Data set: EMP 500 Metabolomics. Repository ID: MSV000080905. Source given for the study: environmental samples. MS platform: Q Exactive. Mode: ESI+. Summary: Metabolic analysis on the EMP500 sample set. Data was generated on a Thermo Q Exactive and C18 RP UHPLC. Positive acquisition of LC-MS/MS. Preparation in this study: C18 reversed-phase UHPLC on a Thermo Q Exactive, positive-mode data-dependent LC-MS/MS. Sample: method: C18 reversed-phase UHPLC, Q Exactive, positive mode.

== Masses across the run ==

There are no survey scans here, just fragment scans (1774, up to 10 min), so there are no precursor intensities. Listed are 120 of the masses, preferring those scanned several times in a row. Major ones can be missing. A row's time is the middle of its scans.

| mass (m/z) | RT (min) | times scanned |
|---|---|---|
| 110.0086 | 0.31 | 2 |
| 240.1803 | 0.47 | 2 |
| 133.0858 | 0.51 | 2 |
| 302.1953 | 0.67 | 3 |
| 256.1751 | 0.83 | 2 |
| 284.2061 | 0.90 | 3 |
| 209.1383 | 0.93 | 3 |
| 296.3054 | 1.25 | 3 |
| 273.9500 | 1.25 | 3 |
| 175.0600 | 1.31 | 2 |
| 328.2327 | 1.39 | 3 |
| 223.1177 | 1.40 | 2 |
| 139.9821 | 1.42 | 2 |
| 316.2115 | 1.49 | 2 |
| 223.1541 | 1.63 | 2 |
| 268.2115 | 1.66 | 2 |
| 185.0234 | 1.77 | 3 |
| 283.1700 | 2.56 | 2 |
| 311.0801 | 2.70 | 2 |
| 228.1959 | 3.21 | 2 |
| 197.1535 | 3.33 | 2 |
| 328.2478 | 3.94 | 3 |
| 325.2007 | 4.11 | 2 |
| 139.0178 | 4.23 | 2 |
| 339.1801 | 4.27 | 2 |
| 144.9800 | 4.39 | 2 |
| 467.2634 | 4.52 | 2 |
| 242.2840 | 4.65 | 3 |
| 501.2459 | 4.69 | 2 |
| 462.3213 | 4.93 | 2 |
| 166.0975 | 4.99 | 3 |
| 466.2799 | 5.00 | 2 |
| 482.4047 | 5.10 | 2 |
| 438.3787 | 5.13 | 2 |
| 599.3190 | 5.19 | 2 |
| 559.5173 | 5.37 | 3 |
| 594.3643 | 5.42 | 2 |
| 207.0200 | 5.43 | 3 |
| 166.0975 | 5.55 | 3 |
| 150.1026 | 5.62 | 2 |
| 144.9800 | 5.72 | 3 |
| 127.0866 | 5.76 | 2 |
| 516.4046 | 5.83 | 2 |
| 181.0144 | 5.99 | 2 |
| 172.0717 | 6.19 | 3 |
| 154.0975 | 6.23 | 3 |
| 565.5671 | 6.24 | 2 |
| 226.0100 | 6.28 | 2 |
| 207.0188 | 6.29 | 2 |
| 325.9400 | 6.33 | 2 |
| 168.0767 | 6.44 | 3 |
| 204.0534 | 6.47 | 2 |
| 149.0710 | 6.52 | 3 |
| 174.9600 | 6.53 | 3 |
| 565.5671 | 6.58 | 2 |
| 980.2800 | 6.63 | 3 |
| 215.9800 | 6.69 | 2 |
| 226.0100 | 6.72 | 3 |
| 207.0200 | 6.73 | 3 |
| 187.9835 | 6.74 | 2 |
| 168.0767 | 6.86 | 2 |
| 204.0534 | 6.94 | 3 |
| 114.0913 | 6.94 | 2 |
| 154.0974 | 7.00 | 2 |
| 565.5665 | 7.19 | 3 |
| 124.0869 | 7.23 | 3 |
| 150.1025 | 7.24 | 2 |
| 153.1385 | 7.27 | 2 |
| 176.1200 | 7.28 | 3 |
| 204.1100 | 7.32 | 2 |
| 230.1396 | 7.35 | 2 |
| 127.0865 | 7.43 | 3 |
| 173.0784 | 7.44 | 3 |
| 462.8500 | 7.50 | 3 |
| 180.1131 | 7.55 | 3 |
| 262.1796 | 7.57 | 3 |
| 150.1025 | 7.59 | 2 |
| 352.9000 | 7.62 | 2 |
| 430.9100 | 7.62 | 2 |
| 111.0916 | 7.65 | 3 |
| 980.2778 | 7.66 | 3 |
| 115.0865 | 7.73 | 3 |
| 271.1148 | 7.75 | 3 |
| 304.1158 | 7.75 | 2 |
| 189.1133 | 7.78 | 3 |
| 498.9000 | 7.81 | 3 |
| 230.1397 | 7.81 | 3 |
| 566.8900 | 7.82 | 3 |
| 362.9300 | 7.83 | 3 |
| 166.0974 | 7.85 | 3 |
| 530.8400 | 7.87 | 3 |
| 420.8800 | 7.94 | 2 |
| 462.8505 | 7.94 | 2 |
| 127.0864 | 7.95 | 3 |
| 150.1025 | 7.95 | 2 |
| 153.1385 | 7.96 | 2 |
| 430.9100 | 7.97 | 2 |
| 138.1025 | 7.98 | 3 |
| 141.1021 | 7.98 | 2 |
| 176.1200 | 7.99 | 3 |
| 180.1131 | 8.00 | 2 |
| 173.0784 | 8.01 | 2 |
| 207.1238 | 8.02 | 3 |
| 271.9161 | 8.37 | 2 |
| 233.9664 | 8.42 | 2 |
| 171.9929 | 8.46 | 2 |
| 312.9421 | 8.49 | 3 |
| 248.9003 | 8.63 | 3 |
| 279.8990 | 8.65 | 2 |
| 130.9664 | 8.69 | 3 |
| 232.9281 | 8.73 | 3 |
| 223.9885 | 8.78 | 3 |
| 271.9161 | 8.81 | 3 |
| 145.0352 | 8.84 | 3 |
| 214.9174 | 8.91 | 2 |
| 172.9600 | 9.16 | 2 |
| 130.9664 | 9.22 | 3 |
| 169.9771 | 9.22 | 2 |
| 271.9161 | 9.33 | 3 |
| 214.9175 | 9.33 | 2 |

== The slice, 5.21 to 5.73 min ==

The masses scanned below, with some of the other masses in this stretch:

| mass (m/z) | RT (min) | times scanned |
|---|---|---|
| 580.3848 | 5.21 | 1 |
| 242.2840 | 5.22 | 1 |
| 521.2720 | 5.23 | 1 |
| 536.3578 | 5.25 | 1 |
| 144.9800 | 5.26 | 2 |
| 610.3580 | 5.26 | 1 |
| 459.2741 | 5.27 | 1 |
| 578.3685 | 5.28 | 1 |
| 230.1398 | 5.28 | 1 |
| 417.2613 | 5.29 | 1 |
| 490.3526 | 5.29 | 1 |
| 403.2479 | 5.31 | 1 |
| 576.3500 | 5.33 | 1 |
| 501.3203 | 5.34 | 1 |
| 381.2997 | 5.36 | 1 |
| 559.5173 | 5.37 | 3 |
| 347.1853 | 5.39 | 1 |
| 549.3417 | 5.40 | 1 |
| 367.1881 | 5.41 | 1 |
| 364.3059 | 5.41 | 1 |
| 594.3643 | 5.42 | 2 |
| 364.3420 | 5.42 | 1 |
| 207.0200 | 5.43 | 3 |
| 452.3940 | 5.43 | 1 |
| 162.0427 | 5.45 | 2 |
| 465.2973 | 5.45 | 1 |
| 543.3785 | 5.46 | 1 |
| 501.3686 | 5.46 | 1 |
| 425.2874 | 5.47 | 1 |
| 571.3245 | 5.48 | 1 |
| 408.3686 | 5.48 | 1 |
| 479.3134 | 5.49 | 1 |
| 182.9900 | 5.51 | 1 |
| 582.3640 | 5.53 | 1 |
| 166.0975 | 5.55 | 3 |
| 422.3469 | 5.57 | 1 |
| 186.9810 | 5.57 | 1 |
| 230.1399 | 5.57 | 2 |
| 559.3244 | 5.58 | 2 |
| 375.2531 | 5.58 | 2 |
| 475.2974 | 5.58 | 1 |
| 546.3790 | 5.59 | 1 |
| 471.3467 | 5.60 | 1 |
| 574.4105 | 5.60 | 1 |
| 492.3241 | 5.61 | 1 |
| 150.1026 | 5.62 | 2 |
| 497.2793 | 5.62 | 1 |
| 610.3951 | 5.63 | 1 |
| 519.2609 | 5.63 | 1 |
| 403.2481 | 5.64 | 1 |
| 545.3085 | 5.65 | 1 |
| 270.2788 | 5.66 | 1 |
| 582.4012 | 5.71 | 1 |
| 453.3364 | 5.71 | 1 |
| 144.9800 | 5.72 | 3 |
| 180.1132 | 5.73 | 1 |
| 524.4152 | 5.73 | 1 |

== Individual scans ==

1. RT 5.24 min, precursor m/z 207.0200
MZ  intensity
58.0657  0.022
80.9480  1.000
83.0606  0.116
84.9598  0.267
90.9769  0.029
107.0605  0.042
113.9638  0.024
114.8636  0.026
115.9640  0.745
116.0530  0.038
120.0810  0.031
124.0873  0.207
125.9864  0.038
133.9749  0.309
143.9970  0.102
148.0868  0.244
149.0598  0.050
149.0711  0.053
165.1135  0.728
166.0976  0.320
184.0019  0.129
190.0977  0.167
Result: Not annotated.

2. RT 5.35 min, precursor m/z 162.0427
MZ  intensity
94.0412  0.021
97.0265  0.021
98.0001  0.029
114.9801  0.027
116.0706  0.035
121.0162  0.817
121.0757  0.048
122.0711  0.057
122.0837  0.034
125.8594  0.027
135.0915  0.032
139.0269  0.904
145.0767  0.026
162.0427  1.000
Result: Unknown.

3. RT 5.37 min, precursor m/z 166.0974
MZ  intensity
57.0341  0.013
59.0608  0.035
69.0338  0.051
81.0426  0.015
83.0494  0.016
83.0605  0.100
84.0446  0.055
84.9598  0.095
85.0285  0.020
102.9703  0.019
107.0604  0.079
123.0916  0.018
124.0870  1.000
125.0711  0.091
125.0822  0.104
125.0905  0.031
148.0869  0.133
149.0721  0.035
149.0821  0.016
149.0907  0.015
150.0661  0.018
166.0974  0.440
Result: Composition C8H12N3O+; not identified further.

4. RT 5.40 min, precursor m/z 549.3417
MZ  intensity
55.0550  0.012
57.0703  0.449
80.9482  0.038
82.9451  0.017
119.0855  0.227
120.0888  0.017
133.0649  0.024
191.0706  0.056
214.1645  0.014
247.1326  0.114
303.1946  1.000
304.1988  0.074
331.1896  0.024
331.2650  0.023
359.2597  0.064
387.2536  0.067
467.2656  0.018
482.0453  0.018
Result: Likely formula C31H48O8 ([M+H]+, ion C31H49O8+). Another ion of the same compound would help confirm this.

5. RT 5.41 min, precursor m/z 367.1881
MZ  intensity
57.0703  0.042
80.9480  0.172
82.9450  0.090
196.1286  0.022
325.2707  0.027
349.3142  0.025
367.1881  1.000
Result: Ion formula probably C21H28NaO4+. This scan alone may not settle the call.

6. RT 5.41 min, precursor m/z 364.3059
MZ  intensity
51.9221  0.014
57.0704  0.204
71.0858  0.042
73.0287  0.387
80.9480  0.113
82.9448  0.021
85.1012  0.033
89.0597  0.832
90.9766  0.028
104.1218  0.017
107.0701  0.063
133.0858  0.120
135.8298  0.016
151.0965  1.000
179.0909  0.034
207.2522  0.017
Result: [M+NH4]+ of C19H38O5; probably 2-[2-(2-dodecoxyethoxy)ethoxy]ethyl formate, CCCCCCCCCCCCOCCOCCOCCOC=O or a near isomer. Class: Carboxylic acids and derivatives.

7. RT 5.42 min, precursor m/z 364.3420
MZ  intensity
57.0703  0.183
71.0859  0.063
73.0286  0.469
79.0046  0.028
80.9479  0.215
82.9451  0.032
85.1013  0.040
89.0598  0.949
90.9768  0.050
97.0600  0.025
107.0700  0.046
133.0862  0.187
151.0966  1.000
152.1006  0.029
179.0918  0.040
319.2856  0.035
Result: [M+NH4]+ of C20H42O4; probably 2-[2-(2-tetradecoxyethoxy)ethoxy]ethanol, CCCCCCCCCCCCCCOCCOCCOCCO or a near isomer. Class: Organooxygen compounds.

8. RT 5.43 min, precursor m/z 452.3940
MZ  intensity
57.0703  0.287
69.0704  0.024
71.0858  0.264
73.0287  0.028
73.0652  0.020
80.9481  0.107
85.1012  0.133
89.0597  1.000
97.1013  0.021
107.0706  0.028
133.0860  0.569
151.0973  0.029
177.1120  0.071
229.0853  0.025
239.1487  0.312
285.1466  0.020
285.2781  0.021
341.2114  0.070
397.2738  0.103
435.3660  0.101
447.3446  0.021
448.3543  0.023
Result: [M+NH4]+ of C24H50O6; a weak lead is CCCCCCCCCCCCCCOCCOCCOCCOCCOCCO or something close to it. Class: Organooxygen compounds.

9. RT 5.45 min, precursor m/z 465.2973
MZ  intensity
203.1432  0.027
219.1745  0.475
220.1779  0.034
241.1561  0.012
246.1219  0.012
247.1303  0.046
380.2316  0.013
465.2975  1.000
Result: Ion formula probably C28H42NaO4+.

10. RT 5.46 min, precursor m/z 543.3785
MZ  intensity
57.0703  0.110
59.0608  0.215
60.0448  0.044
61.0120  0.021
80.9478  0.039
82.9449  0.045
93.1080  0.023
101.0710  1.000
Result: Composition C28H57NaO6P+; not identified further. Another ion of the same compound would help confirm this. Some main peaks are unassigned, so the spectrum may be mixed.

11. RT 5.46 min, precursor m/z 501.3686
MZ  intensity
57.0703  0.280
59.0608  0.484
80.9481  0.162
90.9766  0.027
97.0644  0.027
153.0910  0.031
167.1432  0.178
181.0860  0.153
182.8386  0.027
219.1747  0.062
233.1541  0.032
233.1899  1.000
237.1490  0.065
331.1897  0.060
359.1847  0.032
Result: Ion formula probably C30H49N2O4+. Another ion of the same compound would help confirm this.

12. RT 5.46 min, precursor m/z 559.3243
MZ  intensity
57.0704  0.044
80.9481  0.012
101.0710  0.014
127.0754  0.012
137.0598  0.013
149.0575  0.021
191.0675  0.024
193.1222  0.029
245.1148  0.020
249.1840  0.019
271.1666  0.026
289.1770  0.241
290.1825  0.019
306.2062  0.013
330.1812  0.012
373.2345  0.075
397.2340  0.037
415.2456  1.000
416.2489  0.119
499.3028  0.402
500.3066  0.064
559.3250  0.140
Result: Losses from the precursor: C2H4O2 to 499.3028. Likely formula C30H48O8 ([M+Na]+, ion C30H48NaO8+).

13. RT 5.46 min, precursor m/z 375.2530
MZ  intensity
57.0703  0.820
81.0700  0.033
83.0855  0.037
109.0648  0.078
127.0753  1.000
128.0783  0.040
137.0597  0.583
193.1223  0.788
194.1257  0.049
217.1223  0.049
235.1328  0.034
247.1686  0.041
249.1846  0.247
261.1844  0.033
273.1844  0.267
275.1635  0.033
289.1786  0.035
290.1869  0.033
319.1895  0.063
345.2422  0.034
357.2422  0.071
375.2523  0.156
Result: Composition C23H35O4+; not identified further.

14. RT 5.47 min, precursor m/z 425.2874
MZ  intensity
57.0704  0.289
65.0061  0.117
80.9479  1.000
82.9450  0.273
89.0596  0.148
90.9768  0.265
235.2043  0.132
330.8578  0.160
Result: Ion formula probably C24H41O6+. This scan alone may not settle the call.

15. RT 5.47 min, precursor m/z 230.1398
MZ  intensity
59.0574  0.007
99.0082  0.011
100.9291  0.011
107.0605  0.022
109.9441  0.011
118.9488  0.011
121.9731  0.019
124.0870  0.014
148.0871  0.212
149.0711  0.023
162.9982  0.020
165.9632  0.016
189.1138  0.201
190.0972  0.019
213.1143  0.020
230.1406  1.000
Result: Composition C12H16N5+; not identified further.

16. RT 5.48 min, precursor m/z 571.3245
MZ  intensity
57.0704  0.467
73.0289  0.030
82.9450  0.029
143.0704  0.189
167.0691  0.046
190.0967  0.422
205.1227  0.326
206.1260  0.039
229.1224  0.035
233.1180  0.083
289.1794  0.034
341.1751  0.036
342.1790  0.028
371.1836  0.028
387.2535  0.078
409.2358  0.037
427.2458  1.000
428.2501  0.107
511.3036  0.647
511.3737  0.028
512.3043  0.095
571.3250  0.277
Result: Appears at about the same time as scan 4, and the two masses fit one molecule, C31H48O8, as [M+H]+ there and [M+Na]+ here. That would make the ion C31H48NaO8+.

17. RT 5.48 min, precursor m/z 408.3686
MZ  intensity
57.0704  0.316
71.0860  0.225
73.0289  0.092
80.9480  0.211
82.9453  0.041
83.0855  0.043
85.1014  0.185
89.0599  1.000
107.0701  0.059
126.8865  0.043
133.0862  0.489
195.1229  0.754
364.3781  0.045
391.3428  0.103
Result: Losses from the precursor: NH3 to 391.3428. [M+NH4]+ of C22H46O5; a weak lead is 2-[2-[2-(2-tetradecoxyethoxy)ethoxy]ethoxy]ethanol, CCCCCCCCCCCCCCOCCOCCOCCOCCO or something close to it. Class: Organooxygen compounds.

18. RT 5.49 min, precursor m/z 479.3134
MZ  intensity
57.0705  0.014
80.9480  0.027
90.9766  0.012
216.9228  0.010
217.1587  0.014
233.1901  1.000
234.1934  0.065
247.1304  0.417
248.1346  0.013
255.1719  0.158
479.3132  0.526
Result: Likely formula C29H44O4 ([M+Na]+, ion C29H44NaO4+). This scan alone may not settle the call.

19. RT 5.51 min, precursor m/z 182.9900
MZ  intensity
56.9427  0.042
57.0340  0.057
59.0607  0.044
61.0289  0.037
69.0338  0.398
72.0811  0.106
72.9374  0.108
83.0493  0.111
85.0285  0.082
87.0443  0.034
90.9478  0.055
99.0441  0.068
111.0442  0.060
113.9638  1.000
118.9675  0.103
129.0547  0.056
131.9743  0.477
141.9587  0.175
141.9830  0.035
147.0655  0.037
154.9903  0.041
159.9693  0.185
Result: Reads as inorganic or metal-containing ion. This scan alone may not settle the call.

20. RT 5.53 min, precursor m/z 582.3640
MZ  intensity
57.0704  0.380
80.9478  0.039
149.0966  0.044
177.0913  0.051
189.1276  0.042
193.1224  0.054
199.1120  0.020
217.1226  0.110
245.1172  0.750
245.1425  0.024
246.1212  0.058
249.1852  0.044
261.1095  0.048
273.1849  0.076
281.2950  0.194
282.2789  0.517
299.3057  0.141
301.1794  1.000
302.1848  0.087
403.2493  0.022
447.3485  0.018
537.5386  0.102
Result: Ion formula probably C31H52NO9+. Another ion of the same compound would help confirm this.

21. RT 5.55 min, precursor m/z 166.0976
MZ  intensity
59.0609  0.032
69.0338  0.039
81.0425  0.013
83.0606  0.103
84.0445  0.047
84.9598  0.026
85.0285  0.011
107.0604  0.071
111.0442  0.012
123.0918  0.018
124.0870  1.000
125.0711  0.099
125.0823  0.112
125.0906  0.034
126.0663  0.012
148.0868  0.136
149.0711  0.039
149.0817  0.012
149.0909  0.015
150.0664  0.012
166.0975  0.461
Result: Composition C8H12N3O+; not identified further.

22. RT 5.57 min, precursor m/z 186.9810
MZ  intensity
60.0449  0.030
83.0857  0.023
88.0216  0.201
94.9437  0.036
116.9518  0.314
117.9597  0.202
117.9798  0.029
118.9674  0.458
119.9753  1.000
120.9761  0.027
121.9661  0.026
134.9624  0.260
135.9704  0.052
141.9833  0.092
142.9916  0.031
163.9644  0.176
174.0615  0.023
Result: Reads as inorganic or metal-containing ion.

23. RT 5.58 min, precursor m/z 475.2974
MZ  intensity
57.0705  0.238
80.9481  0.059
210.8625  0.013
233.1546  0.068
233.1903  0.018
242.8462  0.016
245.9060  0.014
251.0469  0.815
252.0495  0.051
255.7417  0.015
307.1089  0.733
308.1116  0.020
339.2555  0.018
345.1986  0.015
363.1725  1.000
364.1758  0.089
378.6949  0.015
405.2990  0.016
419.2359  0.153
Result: Losses from the precursor: C4H8 to 419.2359. Likely formula C28H43O4P ([M+H]+, ion C28H44O4P+). Class: Organic phosphoric acids and derivatives.

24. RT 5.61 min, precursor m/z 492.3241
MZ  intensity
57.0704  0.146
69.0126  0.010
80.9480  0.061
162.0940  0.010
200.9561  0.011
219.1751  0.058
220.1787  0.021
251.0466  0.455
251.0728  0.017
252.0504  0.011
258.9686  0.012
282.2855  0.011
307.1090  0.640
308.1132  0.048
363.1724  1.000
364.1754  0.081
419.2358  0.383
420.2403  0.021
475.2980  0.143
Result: Comes out with scan 23, and the two masses fit one molecule, C28H43O4P, as [M+H]+ there and [M+NH4]+ here. Losses from the precursor: NH3 to 475.2980. [M+NH4]+ of C28H43O4P; best candidate, uncertain: bis(2,4-ditert-butylphenyl) hydrogen phosphate, CC(C)(C)c1ccc(OP(=O)(O)Oc2ccc(C(C)(C)C)cc2C(C)(C)C)c(C(C)(C)C)c1. Class: Organic phosphoric acids and derivatives.
Ranked candidates for C28H43O4P [M+NH4]+:
  64% bis(2,4-ditert-butylphenyl) hydrogen phosphate, CC(C)(C)c1ccc(OP(=O)(O)Oc2ccc(C(C)(C)C)cc2C(C)(C)C)c(C(C)(C)C)c1
  4% bis(2,6-ditert-butylphenyl) hydrogen phosphate, CC(C)(C)c1cccc(C(C)(C)C)c1OP(=O)(O)Oc1c(C(C)(C)C)cccc1C(C)(C)C
  3% bis(3,5-ditert-butylphenyl) hydrogen phosphate, CC(C)(C)c1cc(OP(=O)(O)Oc2cc(C(C)(C)C)cc(C(C)(C)C)c2)cc(C(C)(C)C)c1
  29% something else

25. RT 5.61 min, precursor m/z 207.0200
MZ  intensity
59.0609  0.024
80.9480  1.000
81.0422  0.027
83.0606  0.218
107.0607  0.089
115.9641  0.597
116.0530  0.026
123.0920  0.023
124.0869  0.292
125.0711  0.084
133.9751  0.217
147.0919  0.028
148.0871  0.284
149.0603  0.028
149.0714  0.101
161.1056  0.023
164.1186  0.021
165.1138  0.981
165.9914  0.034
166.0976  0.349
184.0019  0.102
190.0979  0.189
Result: No annotation.

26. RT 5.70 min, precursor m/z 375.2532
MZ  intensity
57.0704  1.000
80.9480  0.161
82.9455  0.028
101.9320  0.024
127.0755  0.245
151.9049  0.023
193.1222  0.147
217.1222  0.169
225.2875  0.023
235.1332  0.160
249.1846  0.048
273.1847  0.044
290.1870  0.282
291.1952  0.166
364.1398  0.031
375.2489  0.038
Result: Composition C23H35O4+; not identified further.

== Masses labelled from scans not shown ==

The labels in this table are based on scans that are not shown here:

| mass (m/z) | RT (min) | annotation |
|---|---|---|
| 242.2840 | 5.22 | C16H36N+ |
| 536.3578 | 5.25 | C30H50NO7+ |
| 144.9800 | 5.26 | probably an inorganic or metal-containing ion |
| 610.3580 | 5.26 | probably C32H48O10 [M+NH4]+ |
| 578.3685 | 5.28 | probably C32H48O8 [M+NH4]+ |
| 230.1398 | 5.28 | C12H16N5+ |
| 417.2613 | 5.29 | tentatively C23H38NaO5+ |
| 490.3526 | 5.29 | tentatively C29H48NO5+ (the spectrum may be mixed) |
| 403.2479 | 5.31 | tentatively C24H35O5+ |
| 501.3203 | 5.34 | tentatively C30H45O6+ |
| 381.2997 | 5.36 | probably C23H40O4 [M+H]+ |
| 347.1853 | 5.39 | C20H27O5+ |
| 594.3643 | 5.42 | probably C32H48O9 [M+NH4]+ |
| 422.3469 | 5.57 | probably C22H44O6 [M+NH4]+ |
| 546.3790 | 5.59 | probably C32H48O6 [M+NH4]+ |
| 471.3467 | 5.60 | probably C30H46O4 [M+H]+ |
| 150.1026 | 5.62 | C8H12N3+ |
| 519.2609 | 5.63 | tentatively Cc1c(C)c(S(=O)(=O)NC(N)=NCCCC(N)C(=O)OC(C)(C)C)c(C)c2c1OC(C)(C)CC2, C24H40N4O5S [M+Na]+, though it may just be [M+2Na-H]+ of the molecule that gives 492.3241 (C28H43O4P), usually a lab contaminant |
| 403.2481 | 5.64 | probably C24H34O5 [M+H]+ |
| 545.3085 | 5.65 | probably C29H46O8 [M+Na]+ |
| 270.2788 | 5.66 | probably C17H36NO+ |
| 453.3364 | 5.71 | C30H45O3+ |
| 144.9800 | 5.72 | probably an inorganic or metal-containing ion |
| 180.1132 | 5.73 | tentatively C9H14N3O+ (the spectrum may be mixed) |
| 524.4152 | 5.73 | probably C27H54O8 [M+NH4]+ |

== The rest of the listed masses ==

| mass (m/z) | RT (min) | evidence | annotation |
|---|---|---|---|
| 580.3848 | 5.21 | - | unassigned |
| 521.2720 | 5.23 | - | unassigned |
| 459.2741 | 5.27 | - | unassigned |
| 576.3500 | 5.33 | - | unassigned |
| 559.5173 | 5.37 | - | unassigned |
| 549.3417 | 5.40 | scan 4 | probably C31H48O8 [M+H]+ |
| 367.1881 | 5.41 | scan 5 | tentatively C21H28NaO4+ |
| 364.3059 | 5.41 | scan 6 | likely 2-[2-(2-dodecoxyethoxy)ethoxy]ethyl formate or an isomer, C19H38O5 [M+NH4]+, usually a lab contaminant |
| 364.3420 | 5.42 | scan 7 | likely 2-[2-(2-tetradecoxyethoxy)ethoxy]ethanol or an isomer, C20H42O4 [M+NH4]+, usually a lab contaminant |
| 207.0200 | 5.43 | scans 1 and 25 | unassigned |
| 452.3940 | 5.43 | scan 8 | tentatively CCCCCCCCCCCCCCOCCOCCOCCOCCOCCO or an isomer, C24H50O6 [M+NH4]+, usually a lab contaminant |
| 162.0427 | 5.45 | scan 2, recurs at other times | unassigned (perhaps background, or a peak's tail) |
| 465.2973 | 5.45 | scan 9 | tentatively C28H42NaO4+ |
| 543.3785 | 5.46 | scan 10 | probably C28H57NaO6P+ (the spectrum may be mixed) |
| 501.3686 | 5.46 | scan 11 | tentatively C30H49N2O4+ |
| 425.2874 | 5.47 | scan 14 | tentatively C24H41O6+ |
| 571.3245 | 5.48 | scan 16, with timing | probably [M+Na]+ of the molecule that gives 549.3417 (C31H48O8) |
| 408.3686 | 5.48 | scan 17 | tentatively 2-[2-[2-(2-tetradecoxyethoxy)ethoxy]ethoxy]ethanol or an isomer, C22H46O5 [M+NH4]+, usually a lab contaminant |
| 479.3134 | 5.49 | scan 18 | probably C29H44O4 [M+Na]+ |
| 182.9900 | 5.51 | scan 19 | probably an inorganic or metal-containing ion |
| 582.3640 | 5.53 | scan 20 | tentatively C31H52NO9+ |
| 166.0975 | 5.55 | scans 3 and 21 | C8H12N3O+ |
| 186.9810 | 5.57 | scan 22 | probably an inorganic or metal-containing ion |
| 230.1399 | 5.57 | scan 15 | C12H16N5+ |
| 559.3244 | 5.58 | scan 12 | probably C30H48O8 [M+Na]+ |
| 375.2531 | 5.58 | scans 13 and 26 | C23H35O4+ |
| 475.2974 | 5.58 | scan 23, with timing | probably [M+H]+ of the molecule that gives 492.3241 (C28H43O4P), usually a lab contaminant |
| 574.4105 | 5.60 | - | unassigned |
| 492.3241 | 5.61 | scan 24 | tentatively bis(2,4-ditert-butylphenyl) hydrogen phosphate, C28H43O4P [M+NH4]+, usually a lab contaminant |
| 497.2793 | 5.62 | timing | probably [M+Na]+ of the molecule that gives 492.3241 (C28H43O4P), usually a lab contaminant |
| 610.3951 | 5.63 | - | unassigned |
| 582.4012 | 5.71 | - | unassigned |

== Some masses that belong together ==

- At 5.40 min, 2 masses probably come from one molecule, C31H48O8: 549.3417 [M+H]+ and 571.3245 [M+Na]+.
- At 5.61 min, 3 masses probably come from one molecule, tentatively bis(2,4-ditert-butylphenyl) hydrogen phosphate (C28H43O4P), usually a lab contaminant: 492.3241 [M+NH4]+, 475.2974 [M+H]+ and 497.2793 [M+Na]+.